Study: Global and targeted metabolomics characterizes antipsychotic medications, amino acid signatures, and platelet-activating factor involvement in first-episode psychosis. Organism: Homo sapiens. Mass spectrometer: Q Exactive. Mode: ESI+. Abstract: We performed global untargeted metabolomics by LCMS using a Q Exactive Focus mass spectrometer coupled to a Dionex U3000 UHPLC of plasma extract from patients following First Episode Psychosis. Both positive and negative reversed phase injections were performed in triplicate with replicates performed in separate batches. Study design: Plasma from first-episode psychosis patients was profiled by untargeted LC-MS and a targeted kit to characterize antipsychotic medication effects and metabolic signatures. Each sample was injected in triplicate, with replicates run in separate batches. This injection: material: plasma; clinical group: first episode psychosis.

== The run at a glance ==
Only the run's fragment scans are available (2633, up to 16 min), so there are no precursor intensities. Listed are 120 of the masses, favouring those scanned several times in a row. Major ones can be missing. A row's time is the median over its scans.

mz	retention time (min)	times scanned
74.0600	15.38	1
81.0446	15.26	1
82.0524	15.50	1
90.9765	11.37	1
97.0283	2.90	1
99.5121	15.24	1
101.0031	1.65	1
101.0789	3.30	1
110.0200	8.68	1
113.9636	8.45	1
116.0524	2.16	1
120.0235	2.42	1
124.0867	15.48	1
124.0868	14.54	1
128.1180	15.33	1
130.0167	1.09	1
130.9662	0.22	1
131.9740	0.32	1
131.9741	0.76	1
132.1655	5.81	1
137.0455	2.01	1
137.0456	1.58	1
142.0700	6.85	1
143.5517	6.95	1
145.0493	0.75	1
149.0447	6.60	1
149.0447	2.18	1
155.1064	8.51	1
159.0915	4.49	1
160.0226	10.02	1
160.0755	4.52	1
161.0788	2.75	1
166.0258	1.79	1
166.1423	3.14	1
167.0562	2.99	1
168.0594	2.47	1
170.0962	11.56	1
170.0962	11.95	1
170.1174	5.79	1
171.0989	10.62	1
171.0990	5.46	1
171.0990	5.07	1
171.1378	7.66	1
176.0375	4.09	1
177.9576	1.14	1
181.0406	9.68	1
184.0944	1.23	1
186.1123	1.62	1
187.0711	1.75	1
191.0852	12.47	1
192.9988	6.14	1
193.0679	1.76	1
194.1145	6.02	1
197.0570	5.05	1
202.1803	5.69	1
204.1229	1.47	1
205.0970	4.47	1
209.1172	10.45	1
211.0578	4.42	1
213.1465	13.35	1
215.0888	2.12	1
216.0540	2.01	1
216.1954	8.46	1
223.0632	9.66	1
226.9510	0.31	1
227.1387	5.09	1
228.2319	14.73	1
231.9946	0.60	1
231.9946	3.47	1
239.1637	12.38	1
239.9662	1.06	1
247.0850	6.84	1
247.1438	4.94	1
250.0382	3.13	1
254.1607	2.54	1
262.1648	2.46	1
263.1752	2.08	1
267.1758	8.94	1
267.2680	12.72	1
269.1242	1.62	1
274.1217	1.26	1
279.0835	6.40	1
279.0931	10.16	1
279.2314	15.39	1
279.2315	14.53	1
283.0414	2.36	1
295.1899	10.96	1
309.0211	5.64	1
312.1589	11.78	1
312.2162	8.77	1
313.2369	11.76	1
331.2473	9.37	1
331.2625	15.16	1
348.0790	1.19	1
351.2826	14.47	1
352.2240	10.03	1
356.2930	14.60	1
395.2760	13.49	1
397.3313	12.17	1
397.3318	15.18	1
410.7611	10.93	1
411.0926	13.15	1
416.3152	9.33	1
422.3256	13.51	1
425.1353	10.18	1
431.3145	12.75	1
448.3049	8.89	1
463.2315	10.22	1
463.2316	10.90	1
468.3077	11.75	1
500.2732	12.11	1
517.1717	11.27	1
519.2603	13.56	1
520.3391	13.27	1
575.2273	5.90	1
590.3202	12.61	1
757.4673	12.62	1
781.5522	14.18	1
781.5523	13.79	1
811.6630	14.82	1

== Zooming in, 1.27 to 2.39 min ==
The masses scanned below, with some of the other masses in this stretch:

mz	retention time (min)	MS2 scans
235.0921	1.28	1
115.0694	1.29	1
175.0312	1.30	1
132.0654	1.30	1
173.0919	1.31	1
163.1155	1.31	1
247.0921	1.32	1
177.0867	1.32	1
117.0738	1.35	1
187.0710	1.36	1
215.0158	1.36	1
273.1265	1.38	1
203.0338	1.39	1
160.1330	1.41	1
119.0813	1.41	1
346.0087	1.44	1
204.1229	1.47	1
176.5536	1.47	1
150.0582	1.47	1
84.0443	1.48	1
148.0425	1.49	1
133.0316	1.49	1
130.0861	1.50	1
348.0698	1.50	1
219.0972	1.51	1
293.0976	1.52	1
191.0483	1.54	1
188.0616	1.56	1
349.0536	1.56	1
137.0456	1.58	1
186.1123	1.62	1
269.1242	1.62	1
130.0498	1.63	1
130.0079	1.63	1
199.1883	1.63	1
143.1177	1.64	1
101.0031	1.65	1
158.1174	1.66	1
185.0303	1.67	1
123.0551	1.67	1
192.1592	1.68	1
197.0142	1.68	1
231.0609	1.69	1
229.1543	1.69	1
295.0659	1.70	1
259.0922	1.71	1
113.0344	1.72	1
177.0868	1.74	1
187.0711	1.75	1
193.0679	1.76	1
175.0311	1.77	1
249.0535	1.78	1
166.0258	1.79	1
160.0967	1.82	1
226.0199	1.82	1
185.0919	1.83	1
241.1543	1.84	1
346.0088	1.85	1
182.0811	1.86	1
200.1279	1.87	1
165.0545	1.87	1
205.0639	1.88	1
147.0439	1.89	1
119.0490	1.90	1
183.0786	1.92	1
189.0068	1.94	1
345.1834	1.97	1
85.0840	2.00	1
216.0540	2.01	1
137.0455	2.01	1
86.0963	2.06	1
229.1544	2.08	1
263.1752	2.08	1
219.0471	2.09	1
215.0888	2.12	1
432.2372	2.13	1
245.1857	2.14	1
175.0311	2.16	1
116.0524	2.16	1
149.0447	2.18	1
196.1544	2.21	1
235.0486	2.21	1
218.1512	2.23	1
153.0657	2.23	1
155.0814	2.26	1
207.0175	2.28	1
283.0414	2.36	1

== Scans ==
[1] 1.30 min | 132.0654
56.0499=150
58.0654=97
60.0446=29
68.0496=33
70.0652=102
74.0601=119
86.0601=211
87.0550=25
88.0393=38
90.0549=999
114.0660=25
Composition C5H10NO3+; not identified further. (p = 1.00). Likely class: Carboxylic acids and derivatives. Possibly formed in the source.
Peaks: 56.0499 = C3H6N+ (loss of C2H4O3); 58.0654 = C3H8N+ (loss of C2H2O3); 70.0652 = C4H8N+ (loss of CH2O3); 74.0601 = C3H8NO+ (loss of C2H2O2); 86.0601 = C4H8NO+ (loss of CH2O2); 90.0549 = C3H8NO2+ (loss of C2H2O)

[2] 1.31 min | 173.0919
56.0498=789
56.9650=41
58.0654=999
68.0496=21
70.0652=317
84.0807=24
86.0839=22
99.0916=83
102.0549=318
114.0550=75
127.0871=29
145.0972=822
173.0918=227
Likely formula C7H12N2O3 ([M+H]+, ion C7H13N2O3+). (p = 0.97). Likely class: Carboxylic acids and derivatives.
Ranked candidates for C7H12N2O3 [M+H]+: 2-(4-methyl-3-oxopiperazin-1-yl)acetic acid, CN1CCN(CC(=O)O)CC1=O (0.09); 2-(4-methyl-2-oxopiperazin-1-yl)acetic acid, CN1CCN(CC(=O)O)C(=O)C1 (0.07); 1,4-dimethyl-5-oxopiperazine-2-carboxylic acid, CN1CC(C(=O)O)N(C)CC1=O (0.07); something else (0.77)
Peaks: 56.0498 = C3H6N+; 58.0654 = C3H8N+; 70.0652 = C4H8N+; 99.0916 = C5H11N2+ (loss of C2H2O3); 102.0549 = C4H8NO2+ (loss of C3H5NO); 114.0550 = C5H8NO2+ (loss of C2H5NO); 145.0972 = C6H13N2O2+ (loss of CO); 173.0918 = precursor

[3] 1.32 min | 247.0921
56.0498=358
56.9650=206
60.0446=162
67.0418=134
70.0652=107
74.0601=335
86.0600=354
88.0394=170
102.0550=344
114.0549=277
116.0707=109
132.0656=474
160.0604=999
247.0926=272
Composition C9H15N2O6+; not identified further. (p = 0.99). Likely class: Carboxylic acids and derivatives.
Ranked candidates for C9H16N2O7 [M+H-H2O]+: O=C(O)CN(CO)CCN(CC(=O)O)CC(=O)O (0.29); something else (0.71)
Peaks: 56.0498 = C3H6N+; 60.0446 = C2H6NO+; 70.0652 = C4H8N+; 74.0601 = C3H8NO+; 86.0600 = C4H8NO+; 88.0394 = C3H6NO2+; 102.0550 = C4H8NO2+; 114.0549 = C5H8NO2+; 116.0707 = C5H10NO2+; 132.0656 = C5H10NO3+; 160.0604 = C6H10NO4+ (loss of C3H5NO2); 247.0926 = precursor

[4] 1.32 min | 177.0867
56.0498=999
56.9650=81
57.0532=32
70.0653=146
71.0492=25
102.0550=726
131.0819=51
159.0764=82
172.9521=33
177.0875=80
Likely formula C6H12N2O4 ([M+H]+, ion C6H13N2O4+). (p = 1.00). Likely class: Carboxylic acids and derivatives.
Ranked candidates for C6H12N2O4 [M+H]+: Ethylenediaminediacetic acid, O=C(O)CNCCNCC(=O)O (0.49); 2-amino-3-(carboxymethylamino)butanoic acid, CC(NCC(=O)O)C(N)C(=O)O (0.05); 2-amino-4-(carboxymethylamino)butanoic acid, NC(CCNCC(=O)O)C(=O)O (in silico) (0.03); something else (0.43)
Peaks: 56.0498 = C3H6N+; 70.0653 = C4H8N+; 102.0550 = C4H8NO2+ (loss of C2H5NO2); 131.0819 = C5H11N2O2+ (loss of CH2O2); 159.0764 = C6H11N2O3+ (loss of H2O); 177.0875 = precursor

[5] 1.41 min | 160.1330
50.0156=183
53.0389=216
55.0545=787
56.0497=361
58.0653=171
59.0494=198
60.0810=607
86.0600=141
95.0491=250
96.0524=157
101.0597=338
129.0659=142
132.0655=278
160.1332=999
Composition C8H18NO2+; not identified further. (p = 1.00).
Peaks: 50.0156 = C4H2+•; 53.0389 = C4H5+; 55.0545 = C4H7+; 56.0497 = C3H6N+; 58.0653 = C3H8N+; 59.0494 = C3H7O+; 60.0810 = C3H10N+; 86.0600 = C4H8NO+ (loss of C4H10O); 101.0597 = C5H9O2+ (loss of C3H9N); 160.1332 = precursor

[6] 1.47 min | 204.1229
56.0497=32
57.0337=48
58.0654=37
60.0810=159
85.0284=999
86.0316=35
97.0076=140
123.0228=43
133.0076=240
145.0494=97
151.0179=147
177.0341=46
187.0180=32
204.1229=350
Composition C9H18NO4+; not identified further. (p = 1.00).
Peaks: 57.0337 = C3H5O+; 60.0810 = C3H10N+; 85.0284 = C4H5O2+; 145.0494 = C6H9O4+ (loss of C3H9N); 204.1229 = precursor

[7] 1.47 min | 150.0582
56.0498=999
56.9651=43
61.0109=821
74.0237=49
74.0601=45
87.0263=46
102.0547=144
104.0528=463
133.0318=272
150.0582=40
[M+H]+ of Methionine (C5H11NO2S); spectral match. CSCCC(N)C(=O)O. Belongs to Carboxylic acids and derivatives.
Peaks: 56.0498 = C3H6N+ (loss of C2H6O2S); 61.0109 = C2H5S+ (loss of C3H7NO2); 74.0237 = C2H4NO2+ (loss of C3H8S); 74.0601 = C3H8NO+ (loss of C2H4OS); 87.0263 = C4H7S+ (loss of CH5NO2); 102.0547 = C4H8NO2+ (loss of CH4S); 104.0528 = C4H10NS+ (loss of CH2O2); 133.0318 = C5H9O2S+ (loss of NH3); 150.0582 = precursor

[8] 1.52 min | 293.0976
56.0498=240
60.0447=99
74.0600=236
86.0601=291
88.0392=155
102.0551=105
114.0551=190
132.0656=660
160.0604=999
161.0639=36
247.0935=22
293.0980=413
C10H16N2O8, seen as [M+H]+. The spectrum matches EDTA, O=C(O)CN(CCN(CC(=O)O)CC(=O)O)CC(=O)O (MSI level 2). Belongs to Carboxylic acids and derivatives.
Peaks: 56.0498 = C3H6N+; 60.0447 = C2H6NO+; 74.0600 = C3H8NO+; 86.0601 = C4H8NO+; 88.0392 = C3H6NO2+; 102.0551 = C4H8NO2+; 114.0551 = C5H8NO2+; 132.0656 = C5H10NO3+; 160.0604 = C6H10NO4+ from *CCN(CC(=O)O)CC(=O)O; 247.0935 = C9H15N2O6+ (loss of CH2O2); 293.0980 = precursor

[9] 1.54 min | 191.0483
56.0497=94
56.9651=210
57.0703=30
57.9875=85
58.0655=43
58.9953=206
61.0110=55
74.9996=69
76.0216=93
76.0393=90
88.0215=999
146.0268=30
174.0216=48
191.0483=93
Likely formula C6H10N2O3S ([M+H]+, ion C6H11N2O3S+). (p = 0.95). Likely class: Carboxylic acids and derivatives.
Ranked candidates for C6H10N2O3S [M+H]+: 2-[[(4R)-1,3-thiazolidine-4-carbonyl]amino]acetic acid, O=C(O)CNC(=O)C1CSCN1 (in silico) (0.22); something else (0.78)
Peaks: 56.0497 = C3H6N+; 58.0655 = C3H8N+; 58.9953 = C2H3S+; 61.0110 = C2H5S+; 76.0216 = C2H6NS+; 76.0393 = C2H6NO2+; 88.0215 = C3H6NS+; 174.0216 = C6H8NO3S+ (loss of NH3); 191.0483 = precursor

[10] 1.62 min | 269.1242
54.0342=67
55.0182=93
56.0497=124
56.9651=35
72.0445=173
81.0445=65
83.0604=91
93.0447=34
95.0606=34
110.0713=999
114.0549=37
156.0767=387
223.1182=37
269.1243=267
[M+H]+, C11H16N4O4, [nH]1cncc1CC(NC(=O)CCNC(C)=O)C(=O)O, N-Acetyl-L-carnosine [level 2] A positional isomer or stereoisomer could give the same spectrum.
Peaks: 55.0182 = C3H3O+; 56.0497 = C3H6N+; 72.0445 = C3H6NO+; 81.0445 = C4H5N2+ from *Cc1cnc[nH]1; 83.0604 = C4H7N2+ from *Cc1cnc[nH]1; 93.0447 = C5H5N2+; 95.0606 = C5H7N2+; 110.0713 = C5H8N3+ histidine immonium; 114.0549 = C5H8NO2+ from *C(=O)CCNC(C)=O; 156.0767 = C6H10N3O2+ from *NC(Cc1cnc[nH]1)C(=O)O; 223.1182 = C10H15N4O2+ (loss of CH2O2); 269.1243 = precursor

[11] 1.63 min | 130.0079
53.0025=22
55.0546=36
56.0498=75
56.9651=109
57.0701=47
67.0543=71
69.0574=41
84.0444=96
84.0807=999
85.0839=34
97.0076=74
Reads as inorganic or metal-containing ion. A better scan would help confirm this. (p = 0.74)

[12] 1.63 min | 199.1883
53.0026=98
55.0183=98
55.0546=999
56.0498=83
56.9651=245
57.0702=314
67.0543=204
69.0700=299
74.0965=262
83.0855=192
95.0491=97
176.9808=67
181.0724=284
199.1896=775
Small ions: 74.0965 C4H12N+. No confident formula. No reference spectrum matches.

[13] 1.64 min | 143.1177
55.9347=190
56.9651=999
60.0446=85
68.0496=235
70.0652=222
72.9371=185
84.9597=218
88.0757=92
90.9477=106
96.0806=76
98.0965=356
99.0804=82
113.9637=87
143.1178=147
Tentative composition C7H15N2O+. Possibly formed in the source. Much of the strong signal is not assigned to this ion.

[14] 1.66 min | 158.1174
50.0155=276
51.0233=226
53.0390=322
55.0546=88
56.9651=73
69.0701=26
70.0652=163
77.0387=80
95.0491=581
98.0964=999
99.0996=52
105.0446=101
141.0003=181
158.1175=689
Composition C8H16NO2+; not identified further. (p = 0.99).
Peaks: 50.0155 = C4H2+•; 51.0233 = C4H3+; 53.0390 = C4H5+; 55.0546 = C4H7+; 70.0652 = C4H8N+ (loss of C4H8O2); 77.0387 = C6H5+; 95.0491 = C6H7O+; 98.0964 = C6H12N+ (loss of C2H4O2); 158.1175 = precursor

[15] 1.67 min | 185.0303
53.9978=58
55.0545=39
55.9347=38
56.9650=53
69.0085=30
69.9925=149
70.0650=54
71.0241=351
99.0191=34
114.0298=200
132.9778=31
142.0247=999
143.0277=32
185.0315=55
Likely formula C5H4N4O4 ([M+H]+, ion C5H5N4O4+). (p = 0.96).
Ranked candidates for C5H4N4O4 [M+H]+: 5-Hydroxyisourate, O=C1N=C(O)C2(O)NC(O)=NC2=N1 (0.15); 4-hydroxy-3,9-dihydropurine-2,6,8-trione, O=C1N=C2C(=O)NC(=O)NC2(O)N1 (0.08); 7-hydroxy-3,9-dihydropurine-2,6,8-trione, O=c1[nH]c(=O)c2c([nH]1)[nH]c(=O)n2O (0.07); 1,3,6,8-Tetraazaspiro[4.4]nonane-2,4,7,9-tetrone, O=C1NC(=O)C2(N1)NC(=O)NC2=O (0.05); NC(=O)N=C1C(=O)NC(=O)NC1=O (in silico) (0.05); something else (0.60)
Peaks: 53.9978 = C2NO+; 69.9925 = C2NO2+; 71.0241 = C2H3N2O+; 114.0298 = C3H4N3O2+ (loss of C2HNO2); 142.0247 = C4H4N3O3+ (loss of HNCO); 185.0315 = precursor

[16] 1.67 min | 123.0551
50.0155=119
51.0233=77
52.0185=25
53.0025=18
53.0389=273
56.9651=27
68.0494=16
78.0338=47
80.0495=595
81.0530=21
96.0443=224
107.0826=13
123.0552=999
[M+H]+ of Nicotinamide (C6H6N2O); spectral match. NC(=O)c1cccnc1. Compound class: Pyridines and derivatives.
Peaks: 50.0155 = C4H2+•; 51.0233 = C4H3+ (loss of C2H4N2O); 53.0389 = C4H5+ (loss of C2H2N2O); 68.0494 = C4H6N+ (loss of C2HNO); 78.0338 = C5H4N+ (loss of CH3NO); 80.0495 = C5H6N+ (loss of HNCO); 96.0443 = C5H6NO+ (loss of HCN); 123.0552 = precursor

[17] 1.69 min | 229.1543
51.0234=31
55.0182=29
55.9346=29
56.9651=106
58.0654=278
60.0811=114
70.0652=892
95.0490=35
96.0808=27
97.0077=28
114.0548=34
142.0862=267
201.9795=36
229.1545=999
Composition C11H21N2O3+; not identified further. (p = 1.00). Likely class: Carboxylic acids and derivatives.
Peaks: 58.0654 = C3H8N+; 60.0811 = C3H10N+; 70.0652 = C4H8N+; 142.0862 = C7H12NO2+ (loss of C4H9NO); 229.1545 = precursor

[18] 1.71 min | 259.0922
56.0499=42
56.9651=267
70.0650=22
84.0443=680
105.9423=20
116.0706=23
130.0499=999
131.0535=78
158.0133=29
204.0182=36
Composition C10H15N2O6+; not identified further. (p = 1.00). Likely class: Carboxylic acids and derivatives.
Peaks: 56.0499 = C3H6N+; 84.0443 = C4H6NO+; 130.0499 = C5H8NO3+

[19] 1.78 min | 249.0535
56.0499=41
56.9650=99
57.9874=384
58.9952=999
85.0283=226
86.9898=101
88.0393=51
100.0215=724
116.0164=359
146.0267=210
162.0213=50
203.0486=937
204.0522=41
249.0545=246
Likely formula C8H12N2O5S ([M+H]+, ion C8H13N2O5S+). (p = 0.99). Likely class: Carboxylic acids and derivatives.
Ranked candidates for C8H12N2O5S [M+H]+: O=C(O)CNC(=O)C1CSCC(C(=O)O)N1 (in silico) (0.09); CC1(C(=O)O)NC(C(=O)NCC(=O)O)CS1 (in silico) (0.08); something else (0.83)
Peaks: 56.0499 = C3H6N+; 58.9952 = C2H3S+; 85.0283 = C4H5O2+; 86.9898 = C3H3OS+; 88.0393 = C3H6NO2+; 100.0215 = C4H6NS+; 116.0164 = C4H6NOS+; 146.0267 = C5H8NO2S+; 162.0213 = C5H8NO3S+ (loss of C3H5NO2); 203.0486 = C7H11N2O3S+ (loss of CH2O2); 249.0545 = precursor

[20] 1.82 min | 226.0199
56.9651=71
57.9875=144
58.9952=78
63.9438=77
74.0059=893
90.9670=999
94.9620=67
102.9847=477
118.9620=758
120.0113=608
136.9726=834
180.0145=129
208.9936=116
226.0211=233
Likely formula C6H11NO4S2 ([M+H]+, ion C6H12NO4S2+). (p = 1.00). Likely class: Carboxylic acids and derivatives.
Ranked candidates for C6H11NO4S2 [M+H]+: 2-amino-3-(2-carboxyethyldisulfanyl)propanoic acid, NC(CSSCCC(=O)O)C(=O)O (in silico) (0.21); 2-amino-3-(1-carboxyethyldisulfanyl)propanoic acid, CC(SSCC(N)C(=O)O)C(=O)O (0.04); something else (0.75)
Peaks: 58.9952 = C2H3S+; 74.0059 = C2H4NS+; 90.9670 = C2H3S2+; 94.9620 = CH3OS2+; 102.9847 = C3H3O2S+; 118.9620 = C3H3OS2+; 120.0113 = C3H6NO2S+; 136.9726 = C3H5O2S2+ (loss of C3H7NO2); 180.0145 = C5H10NO2S2+ (loss of CH2O2); 208.9936 = C6H9O4S2+ (loss of NH3); 226.0211 = precursor

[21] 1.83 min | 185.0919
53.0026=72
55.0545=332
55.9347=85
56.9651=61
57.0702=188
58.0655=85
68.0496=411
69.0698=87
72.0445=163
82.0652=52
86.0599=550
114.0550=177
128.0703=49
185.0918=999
Likely formula C8H12N2O3 ([M+H]+, ion C8H13N2O3+). (p = 0.94).
Ranked candidates for C8H12N2O3 [M+H]+: S,R,R-cyclo(Ala, OHPro), CC1N=C(O)C2CC(O)CN2C1=O (0.37); CN1CC(=O)N2CC(O)CC2C1=O (0.19); something else (0.44)
Peaks: 53.0026 = C3HO+; 55.0545 = C4H7+; 57.0702 = C4H9+; 58.0655 = C3H8N+; 68.0496 = C4H6N+; 69.0698 = C5H9+; 72.0445 = C3H6NO+; 82.0652 = C5H8N+; 86.0599 = C4H8NO+ (loss of C4H5NO2); 114.0550 = C5H8NO2+ (loss of C3H5NO); 128.0703 = C6H10NO2+ (loss of C2H3NO); 185.0918 = precursor

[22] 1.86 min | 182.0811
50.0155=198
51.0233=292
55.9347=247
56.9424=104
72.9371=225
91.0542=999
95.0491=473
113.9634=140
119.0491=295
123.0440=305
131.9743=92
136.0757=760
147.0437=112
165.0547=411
[M+H]+ of C9H11NO3. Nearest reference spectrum Tyrosine, NC(Cc1ccc(O)cc1)C(=O)O; the fit is partial, so an isomer is as likely.
Peaks: 91.0542 = C7H7+ (loss of C2H5NO3); 95.0491 = C6H7O+ (loss of C3H5NO2); 119.0491 = C8H7O+ (loss of CH5NO2); 123.0440 = C7H7O2+ (loss of C2H5NO); 136.0757 = C8H10NO+ (loss of CH2O2); 147.0437 = C9H7O2+ (loss of H2O + NH3); 165.0547 = C9H9O3+ (loss of NH3)

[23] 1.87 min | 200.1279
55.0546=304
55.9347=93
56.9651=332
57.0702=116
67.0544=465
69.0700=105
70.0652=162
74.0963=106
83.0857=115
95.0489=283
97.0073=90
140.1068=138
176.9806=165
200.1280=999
Composition C10H18NO3+; not identified further. (p = 1.00).
Peaks: 55.0546 = C4H7+; 57.0702 = C4H9+; 67.0544 = C5H7+; 69.0700 = C5H9+; 70.0652 = C4H8N+; 74.0963 = C4H12N+; 83.0857 = C6H11+; 95.0489 = C6H7O+; 140.1068 = C8H14NO+ (loss of C2H4O2); 200.1280 = precursor

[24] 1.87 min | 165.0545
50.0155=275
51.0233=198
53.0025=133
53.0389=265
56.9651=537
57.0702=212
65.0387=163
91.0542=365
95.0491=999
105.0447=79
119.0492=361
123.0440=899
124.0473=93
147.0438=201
Elutes with scan 22, and together they fit one molecule, C9H11NO3, as [M+H]+ there and [M+H-NH3]+ here. That would make the ion C9H9O3+.
Peaks: 50.0155 = C4H2+•; 51.0233 = C4H3+; 53.0025 = C3HO+; 53.0389 = C4H5+; 65.0387 = C5H5+; 91.0542 = C7H7+ (loss of C2H2O3); 95.0491 = C6H7O+ (loss of C3H2O2); 119.0492 = C8H7O+ (loss of CH2O2); 123.0440 = C7H7O2+ (loss of C2H2O); 147.0438 = C9H7O2+ (loss of H2O)

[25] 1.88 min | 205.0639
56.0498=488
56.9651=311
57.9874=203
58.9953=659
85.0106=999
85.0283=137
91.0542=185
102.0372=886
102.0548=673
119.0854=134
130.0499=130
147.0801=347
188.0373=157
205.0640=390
Likely formula C7H12N2O3S ([M+H]+, ion C7H13N2O3S+). (p = 0.74). Likely class: Carboxylic acids and derivatives.
Ranked candidates for C7H12N2O3S [M+H]+: 2-[(2-methyl-1,3-thiazolidine-4-carbonyl)amino]acetic acid, CC1NC(C(=O)NCC(=O)O)CS1 (0.24); C=CSCC(N)C(=O)NCC(=O)O (in silico) (0.04); something else (0.72)
Peaks: 56.0498 = C3H6N+; 58.9953 = C2H3S+; 85.0106 = C4H5S+; 85.0283 = C4H5O2+; 91.0542 = C7H7+; 102.0372 = C4H8NS+; 102.0548 = C4H8NO2+; 130.0499 = C5H8NO3+ (loss of C2H5NS); 188.0373 = C7H10NO3S+ (loss of NH3); 205.0640 = precursor

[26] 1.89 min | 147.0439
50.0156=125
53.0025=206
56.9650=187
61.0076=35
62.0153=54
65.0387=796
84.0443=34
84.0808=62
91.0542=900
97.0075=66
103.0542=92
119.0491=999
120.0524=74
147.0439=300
Composition C9H7O2+; not identified further. (p = 1.00).
Peaks: 50.0156 = C4H2+•; 53.0025 = C3HO+ (loss of C6H6O); 65.0387 = C5H5+ (loss of C4H2O2); 91.0542 = C7H7+ (loss of C2O2); 103.0542 = C8H7+ (loss of CO2); 119.0491 = C8H7O+ (loss of CO); 147.0439 = precursor

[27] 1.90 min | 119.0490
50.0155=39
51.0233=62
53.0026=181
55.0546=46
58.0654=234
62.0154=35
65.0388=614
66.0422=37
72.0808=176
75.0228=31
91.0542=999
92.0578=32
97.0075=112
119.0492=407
Composition C8H7O+; not identified further. Possibly formed in the source. (p = 1.00).
Peaks: 51.0233 = C4H3+ (loss of C4H4O); 53.0026 = C3HO+ (loss of C5H6); 65.0388 = C5H5+ (loss of C3H2O); 91.0542 = C7H7+ (loss of CO); 119.0492 = precursor

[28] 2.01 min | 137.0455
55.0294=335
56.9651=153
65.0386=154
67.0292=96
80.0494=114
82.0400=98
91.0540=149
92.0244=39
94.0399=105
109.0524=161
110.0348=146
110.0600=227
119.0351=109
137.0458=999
Likely formula C5H4N4O ([M+H]+, ion C5H5N4O+). (p = 0.97).
Peaks: 55.0294 = C2H3N2+ (loss of C3H2N2O); 67.0292 = C3H3N2+ (loss of C2H2N2O); 82.0400 = C3H4N3+ (loss of C2HNO); 92.0244 = C4H2N3+ (loss of CH3NO); 94.0399 = C4H4N3+ (loss of HNCO); 110.0348 = C4H4N3O+ (loss of HCN); 119.0351 = C5H3N4+ (loss of H2O); 137.0458 = precursor

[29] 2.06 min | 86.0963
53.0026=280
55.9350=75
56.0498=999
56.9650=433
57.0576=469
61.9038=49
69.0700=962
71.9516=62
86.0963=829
Composition C5H12N+; not identified further. (p = 1.00).
Peaks: 56.0498 = C3H6N+ (loss of C2H6); 69.0700 = C5H9+ (loss of NH3); 86.0963 = precursor

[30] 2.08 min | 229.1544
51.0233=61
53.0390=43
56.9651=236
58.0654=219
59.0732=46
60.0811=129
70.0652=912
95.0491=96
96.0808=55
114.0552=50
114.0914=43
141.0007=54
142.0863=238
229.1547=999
Composition C11H21N2O3+; not identified further. (p = 1.00). Likely class: Carboxylic acids and derivatives.
Peaks: 51.0233 = C4H3+; 53.0390 = C4H5+; 58.0654 = C3H8N+; 60.0811 = C3H10N+; 70.0652 = C4H8N+; 95.0491 = C6H7O+; 96.0808 = C6H10N+; 114.0552 = C5H8NO2+; 114.0914 = C6H12NO+; 142.0863 = C7H12NO2+ (loss of C4H9NO); 229.1547 = precursor

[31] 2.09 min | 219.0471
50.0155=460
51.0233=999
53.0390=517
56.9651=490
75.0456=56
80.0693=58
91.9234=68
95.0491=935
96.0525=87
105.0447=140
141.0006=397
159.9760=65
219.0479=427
Composition C12H11O2S+; not identified further. (p = 1.00). Likely class: Benzene and substituted derivatives.
Peaks: 50.0155 = C4H2+•; 51.0233 = C4H3+; 53.0390 = C4H5+; 95.0491 = C6H7O+; 141.0006 = C6H5O2S+ (loss of C6H6); 219.0479 = precursor

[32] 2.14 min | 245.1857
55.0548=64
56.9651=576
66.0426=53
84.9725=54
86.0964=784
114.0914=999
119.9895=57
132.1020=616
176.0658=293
Likely formula C12H24N2O3 ([M+H]+, ion C12H25N2O3+). (p = 0.94). Likely class: Carboxylic acids and derivatives.
Ranked candidates for C12H24N2O3 [M+H]+: 2-(6-aminohexanoylamino)-4-methylpentanoic acid, CC(C)CC(NC(=O)CCCCCN)C(=O)O (0.07); 6-[(2-amino-4-methylpentanoyl)amino]hexanoic acid, CC(C)CC(N)C(=O)NCCCCCC(=O)O (0.04); something else (0.89)
Peaks: 55.0548 = C4H7+; 86.0964 = C5H12N+; 114.0914 = C6H12NO+; 132.1020 = C6H14NO2+

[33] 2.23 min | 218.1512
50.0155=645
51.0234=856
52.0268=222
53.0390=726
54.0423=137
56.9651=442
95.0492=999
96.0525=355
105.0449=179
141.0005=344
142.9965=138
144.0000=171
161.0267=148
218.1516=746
Composition C12H21NNaO+; not identified further. This ion alone may not settle the call. (p = 0.96).
Peaks: 50.0155 = C4H2+•; 51.0234 = C4H3+; 53.0390 = C4H5+; 95.0492 = C6H7O+; 218.1516 = precursor

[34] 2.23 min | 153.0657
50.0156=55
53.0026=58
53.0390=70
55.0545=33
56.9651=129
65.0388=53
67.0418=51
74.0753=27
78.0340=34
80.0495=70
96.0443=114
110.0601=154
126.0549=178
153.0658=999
Best structure, with high confidence: N1-Methyl-2-pyridone-5-carboxamide, Cn1cc(C(N)=O)ccc1=O (C7H8N2O2, [M+H]+). (p = 0.91).
Ranked candidates for C7H8N2O2 [M+H]+: N1-Methyl-2-pyridone-5-carboxamide, Cn1cc(C(N)=O)ccc1=O (0.91); something else (0.09)
Peaks: 50.0156 = C4H2+•; 53.0026 = C3HO+; 53.0390 = C4H5+; 55.0545 = C4H7+ (loss of C3H2N2O2); 65.0388 = C5H5+ (loss of C2H4N2O2); 78.0340 = C5H4N+ (loss of C2H5NO2); 80.0495 = C5H6N+ (loss of C2H3NO2); 96.0443 = C5H6NO+ (loss of C2H3NO); 110.0601 = C6H8NO+ (loss of HNCO); 126.0549 = C6H8NO2+ (loss of HCN); 153.0658 = precursor

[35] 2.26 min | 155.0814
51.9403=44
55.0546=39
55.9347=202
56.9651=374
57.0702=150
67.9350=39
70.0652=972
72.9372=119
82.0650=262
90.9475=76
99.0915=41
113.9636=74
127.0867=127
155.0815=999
Tentatively Cyclo-prolylglycine, O=C1NCC(=O)N2CCCC12 or a related isomer (C7H10N2O2, [M+H]+). (p = 0.56).
Ranked candidates for C7H10N2O2 [M+H]+: Cyclo-prolylglycine, O=C1NCC(=O)N2CCCC12 (0.34); 3-prop-2-enylpiperazine-2,5-dione, C=CCC1NC(=O)CNC1=O (0.04); 3-propylidenepiperazine-2,5-dione, CCC=C1NC(=O)CNC1=O (0.03); something else (0.59)
Peaks: 57.0702 = C4H9+ (loss of C3H2N2O2); 70.0652 = C4H8N+ (loss of C3H3NO2); 82.0650 = C5H8N+ (loss of C2H3NO2); 99.0915 = C5H11N2+ (loss of C2O2); 127.0867 = C6H11N2O+ (loss of CO); 155.0815 = precursor

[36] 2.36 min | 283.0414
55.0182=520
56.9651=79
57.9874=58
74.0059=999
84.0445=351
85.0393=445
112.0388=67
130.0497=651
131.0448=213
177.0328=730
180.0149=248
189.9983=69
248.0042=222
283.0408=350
Likely formula C8H14N2O5S2 ([M+H]+, ion C8H15N2O5S2+). (p = 1.00). Likely class: Carboxylic acids and derivatives.
Ranked candidates for C8H14N2O5S2 [M+H]+: NC(CSSCCC(=O)O)C(=O)NCC(=O)O (in silico) (0.22); something else (0.78)
Peaks: 55.0182 = C3H3O+; 74.0059 = C2H4NS+; 84.0445 = C4H6NO+; 85.0393 = C3H5N2O+; 112.0388 = C5H6NO2+; 130.0497 = C5H8NO3+; 131.0448 = C4H7N2O3+; 177.0328 = C5H9N2O3S+; 180.0149 = C5H10NO2S2+; 189.9983 = C6H8NO2S2+ (loss of C2H7NO3); 248.0042 = C8H10NO4S2+ (loss of H2O + NH3); 283.0408 = precursor

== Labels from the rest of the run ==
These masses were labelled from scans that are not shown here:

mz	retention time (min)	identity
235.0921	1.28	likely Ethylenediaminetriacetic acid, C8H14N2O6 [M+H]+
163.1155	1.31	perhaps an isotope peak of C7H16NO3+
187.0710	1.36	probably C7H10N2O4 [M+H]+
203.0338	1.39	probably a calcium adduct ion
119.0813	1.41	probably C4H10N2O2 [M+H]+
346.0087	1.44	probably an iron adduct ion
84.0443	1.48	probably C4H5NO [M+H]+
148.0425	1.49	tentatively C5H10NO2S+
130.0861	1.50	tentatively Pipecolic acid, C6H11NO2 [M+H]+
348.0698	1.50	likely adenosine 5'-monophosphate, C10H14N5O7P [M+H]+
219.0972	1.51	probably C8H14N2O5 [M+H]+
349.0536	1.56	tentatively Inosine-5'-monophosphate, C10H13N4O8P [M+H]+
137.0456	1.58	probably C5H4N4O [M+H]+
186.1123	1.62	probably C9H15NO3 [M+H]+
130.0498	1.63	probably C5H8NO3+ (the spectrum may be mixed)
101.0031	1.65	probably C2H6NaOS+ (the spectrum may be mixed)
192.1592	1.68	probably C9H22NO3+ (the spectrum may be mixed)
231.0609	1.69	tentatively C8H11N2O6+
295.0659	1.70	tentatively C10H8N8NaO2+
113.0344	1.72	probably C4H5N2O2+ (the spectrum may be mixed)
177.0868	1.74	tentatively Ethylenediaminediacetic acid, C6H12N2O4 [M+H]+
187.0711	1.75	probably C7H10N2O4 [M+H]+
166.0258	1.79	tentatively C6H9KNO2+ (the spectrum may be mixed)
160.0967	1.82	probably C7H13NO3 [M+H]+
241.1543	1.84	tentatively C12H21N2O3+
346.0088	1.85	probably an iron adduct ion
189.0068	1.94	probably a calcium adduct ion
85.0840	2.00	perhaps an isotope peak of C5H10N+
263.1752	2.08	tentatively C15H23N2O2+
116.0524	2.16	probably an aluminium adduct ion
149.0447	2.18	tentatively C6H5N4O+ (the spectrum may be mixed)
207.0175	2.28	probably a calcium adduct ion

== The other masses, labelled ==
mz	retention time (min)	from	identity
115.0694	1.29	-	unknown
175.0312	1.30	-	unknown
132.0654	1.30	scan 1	C5H10NO3+
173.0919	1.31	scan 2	probably C7H12N2O3 [M+H]+
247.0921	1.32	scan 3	C9H15N2O6+
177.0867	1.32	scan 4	probably C6H12N2O4 [M+H]+
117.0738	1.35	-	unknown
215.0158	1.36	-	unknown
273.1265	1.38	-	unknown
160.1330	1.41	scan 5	C8H18NO2+
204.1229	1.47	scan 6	C9H18NO4+
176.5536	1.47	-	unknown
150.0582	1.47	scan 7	putatively Methionine, C5H11NO2S [M+H]+
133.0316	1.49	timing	probably [M+H-NH3]+ of the molecule that gives 150.0582 (putatively Methionine)
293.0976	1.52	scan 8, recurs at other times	putatively EDTA, C10H16N2O8 [M+H]+, usually a lab contaminant (perhaps background, or a peak's tail)
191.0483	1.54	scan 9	probably C6H10N2O3S [M+H]+
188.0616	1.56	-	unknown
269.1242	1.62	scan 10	putatively N-Acetyl-L-carnosine, C11H16N4O4 [M+H]+
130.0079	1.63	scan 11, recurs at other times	probably an inorganic or metal-containing ion (perhaps background, or a peak's tail)
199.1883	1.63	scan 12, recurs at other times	unknown (perhaps background, or a peak's tail)
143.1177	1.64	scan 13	tentatively C7H15N2O+ (the spectrum may be mixed)
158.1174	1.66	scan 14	C8H16NO2+
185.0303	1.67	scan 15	probably C5H4N4O4 [M+H]+
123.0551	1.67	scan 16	putatively Nicotinamide, C6H6N2O [M+H]+
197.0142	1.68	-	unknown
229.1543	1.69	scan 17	C11H21N2O3+
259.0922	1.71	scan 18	C10H15N2O6+
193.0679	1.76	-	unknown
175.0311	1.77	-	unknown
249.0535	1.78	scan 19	probably C8H12N2O5S [M+H]+
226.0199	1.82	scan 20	probably C6H11NO4S2 [M+H]+
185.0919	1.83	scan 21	probably C8H12N2O3 [M+H]+
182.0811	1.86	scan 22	tentatively Tyrosine or an isomer, C9H11NO3 [M+H]+
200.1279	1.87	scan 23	C10H18NO3+
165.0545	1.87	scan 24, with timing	probably [M+H-NH3]+ of the molecule that gives 182.0811 (tentatively Tyrosine or an isomer)
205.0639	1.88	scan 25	probably C7H12N2O3S [M+H]+
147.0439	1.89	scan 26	C9H7O2+
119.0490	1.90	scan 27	C8H7O+
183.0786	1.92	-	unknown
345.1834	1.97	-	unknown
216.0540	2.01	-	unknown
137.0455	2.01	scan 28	probably C5H4N4O [M+H]+
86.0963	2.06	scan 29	C5H12N+
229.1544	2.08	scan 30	C11H21N2O3+
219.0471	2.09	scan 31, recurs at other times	C12H11O2S+ (perhaps background, or a peak's tail)
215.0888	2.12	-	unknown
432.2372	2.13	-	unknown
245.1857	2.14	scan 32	probably C12H24N2O3 [M+H]+
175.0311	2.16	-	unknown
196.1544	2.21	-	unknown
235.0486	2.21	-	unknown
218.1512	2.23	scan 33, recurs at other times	probably C12H21NNaO+ (perhaps background, or a peak's tail)
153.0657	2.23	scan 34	N1-Methyl-2-pyridone-5-carboxamide, C7H8N2O2 [M+H]+
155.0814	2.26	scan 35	tentatively Cyclo-prolylglycine or an isomer, C7H10N2O2 [M+H]+
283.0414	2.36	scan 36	probably C8H14N2O5S2 [M+H]+

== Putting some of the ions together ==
- At 1.47 min, 2 masses probably come from one molecule, putatively Methionine (C5H11NO2S): 150.0582 [M+H]+ and 133.0316 [M+H-NH3]+.
- At 1.86 min, 2 masses probably come from one molecule, tentatively Tyrosine or an isomer (C9H11NO3): 182.0811 [M+H]+ and 165.0545 [M+H-NH3]+.